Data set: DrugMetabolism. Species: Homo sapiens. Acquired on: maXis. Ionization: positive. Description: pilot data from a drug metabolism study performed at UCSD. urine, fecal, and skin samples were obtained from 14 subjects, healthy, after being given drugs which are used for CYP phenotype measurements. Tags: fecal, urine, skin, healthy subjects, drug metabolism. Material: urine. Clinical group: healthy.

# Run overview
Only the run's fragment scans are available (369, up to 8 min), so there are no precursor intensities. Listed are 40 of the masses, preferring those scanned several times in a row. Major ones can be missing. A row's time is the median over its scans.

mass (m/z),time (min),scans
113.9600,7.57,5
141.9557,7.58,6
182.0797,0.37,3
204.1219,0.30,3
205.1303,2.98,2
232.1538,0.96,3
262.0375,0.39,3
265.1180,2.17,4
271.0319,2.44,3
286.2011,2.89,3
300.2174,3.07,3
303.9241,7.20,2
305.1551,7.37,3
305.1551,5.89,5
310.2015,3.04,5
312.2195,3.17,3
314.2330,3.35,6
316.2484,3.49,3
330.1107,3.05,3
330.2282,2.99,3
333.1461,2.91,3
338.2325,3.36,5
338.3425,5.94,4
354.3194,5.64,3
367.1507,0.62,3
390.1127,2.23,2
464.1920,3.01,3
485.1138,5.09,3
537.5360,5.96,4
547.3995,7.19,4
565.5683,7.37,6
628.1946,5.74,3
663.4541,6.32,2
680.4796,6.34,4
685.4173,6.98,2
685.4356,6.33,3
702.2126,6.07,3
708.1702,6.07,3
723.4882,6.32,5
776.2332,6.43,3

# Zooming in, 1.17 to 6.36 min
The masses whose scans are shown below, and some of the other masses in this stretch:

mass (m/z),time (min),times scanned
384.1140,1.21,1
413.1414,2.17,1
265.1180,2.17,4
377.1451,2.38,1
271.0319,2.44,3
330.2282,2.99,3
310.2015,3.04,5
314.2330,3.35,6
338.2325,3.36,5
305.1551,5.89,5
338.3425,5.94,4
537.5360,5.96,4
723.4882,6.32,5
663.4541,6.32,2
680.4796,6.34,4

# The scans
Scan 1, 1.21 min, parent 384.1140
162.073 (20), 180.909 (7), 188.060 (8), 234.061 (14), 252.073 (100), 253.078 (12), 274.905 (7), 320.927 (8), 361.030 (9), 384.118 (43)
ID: Tentative: S-N6-succinyladenosine (C14H17N5O8, [M+H]+), c12ncn(C3OC(CO)C(O)C3O)c1ncnc2NC(CC(=O)O)C(=O)O, or a close isomer. (Purine nucleosides).
Peaks: m/z 252.073 C9H10N5O4+ (loss of C5H8O4) | m/z 384.118 precursor

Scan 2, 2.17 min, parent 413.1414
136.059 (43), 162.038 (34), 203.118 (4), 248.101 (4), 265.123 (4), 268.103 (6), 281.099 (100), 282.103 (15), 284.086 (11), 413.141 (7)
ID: Level 3: C15H20N6O8 | [M+H]+ | N6-Threonylcarbamoyladenosine or isomer | CC(O)C(NC(=O)Nc1ncnc2c1ncn2C1OC(CO)C(O)C1O)C(=O)O. Compound class: Purine nucleosides.
Peaks: m/z 162.038 C5H8NO5+ | m/z 281.099 C10H13N6O4+ (loss of C5H8O4) | m/z 413.141 precursor

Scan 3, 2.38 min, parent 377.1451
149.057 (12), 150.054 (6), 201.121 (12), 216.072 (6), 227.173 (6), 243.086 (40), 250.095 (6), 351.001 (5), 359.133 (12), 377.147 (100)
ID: Riboflavin, Cc1cc2nc3c(=O)[nH]c(=O)nc-3n(CC(O)C(O)C(O)CO)c2cc1C or a close isomer (C17H20N4O6, [M+H]+). Likely class: Pteridines and derivatives.
Peaks: m/z 149.057 C4H9N2O4+ | m/z 150.054 C8H8NO2+ | m/z 201.121 C9H17N2O3+ (loss of C8H4N2O3) | m/z 250.095 C15H12N3O+ | m/z 359.133 C17H19N4O5+ (loss of H2O) | m/z 377.147 precursor
Candidates for C17H20N4O6 [M+H]+, with the chance of each: Riboflavin, Cc1cc2nc3c(=O)[nH]c(=O)nc-3n(CC(O)C(O)C(O)CO)c2cc1C: 0.45 | Cc1ccc2c(nc3c(=O)[nH]c(=O)nc-3n2CC(O)C(O)C(O)CO)c1C: 0.05 | something else: 0.50

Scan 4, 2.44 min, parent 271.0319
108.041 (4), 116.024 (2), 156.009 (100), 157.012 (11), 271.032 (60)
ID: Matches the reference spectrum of sulfamethizole. Formula C9H10N4O2S2, ion [M+H]+, structure Cc1nnc(NS(=O)(=O)c2ccc(N)cc2)s1. Compound class: Benzene and substituted derivatives.

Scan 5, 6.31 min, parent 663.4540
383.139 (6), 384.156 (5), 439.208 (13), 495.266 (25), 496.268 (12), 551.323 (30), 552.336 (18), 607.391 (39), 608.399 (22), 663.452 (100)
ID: C42H63O4P, [M+H]+: Tris(2,4-di-tert-butylphenyl)phosphate or an isomer (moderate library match). CC(C)(C)c1ccc(OP(=O)(Oc2ccc(C(C)(C)C)cc2C(C)(C)C)Oc2ccc(C(C)(C)C)cc2C(C)(C)C)c(C(C)(C)C)c1. (Organic phosphoric acids and derivatives).
Peaks: m/z 383.139 C22H24O4P+ | m/z 495.266 C30H40O4P+ (loss of C12H24) | m/z 607.391 C38H56O4P+ (loss of C4H8) | m/z 663.452 precursor

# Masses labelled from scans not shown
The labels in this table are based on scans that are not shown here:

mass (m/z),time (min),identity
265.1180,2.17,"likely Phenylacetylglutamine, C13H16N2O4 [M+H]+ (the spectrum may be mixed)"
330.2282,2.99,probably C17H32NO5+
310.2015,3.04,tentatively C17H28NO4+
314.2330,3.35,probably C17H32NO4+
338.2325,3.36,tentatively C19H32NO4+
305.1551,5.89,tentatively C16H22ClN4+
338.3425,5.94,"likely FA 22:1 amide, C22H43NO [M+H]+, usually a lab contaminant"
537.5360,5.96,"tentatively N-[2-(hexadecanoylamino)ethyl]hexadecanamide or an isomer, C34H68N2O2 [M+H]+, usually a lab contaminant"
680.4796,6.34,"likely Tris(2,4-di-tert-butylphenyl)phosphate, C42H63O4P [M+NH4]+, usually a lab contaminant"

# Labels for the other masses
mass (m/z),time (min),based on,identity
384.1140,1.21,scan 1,"tentatively S-N6-succinyladenosine or an isomer, C14H17N5O8 [M+H]+"
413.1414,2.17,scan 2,"tentatively N6-Threonylcarbamoyladenosine or an isomer, C15H20N6O8 [M+H]+"
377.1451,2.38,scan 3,"Riboflavin or an isomer, C17H20N4O6 [M+H]+"
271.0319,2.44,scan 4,"putatively sulfamethizole, C9H10N4O2S2 [M+H]+, often an added standard"
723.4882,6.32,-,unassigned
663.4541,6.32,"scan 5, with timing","probably [M+H]+ of the molecule that gives 680.4796 (likely Tris(2,4-di-tert-butylphenyl)phosphate), usually a lab contaminant"

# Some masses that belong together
- At 6.34 min, 2 masses probably come from one molecule, likely Tris(2,4-di-tert-butylphenyl)phosphate (C42H63O4P), usually a lab contaminant: 680.4796 [M+NH4]+ and 663.4541 [M+H]+.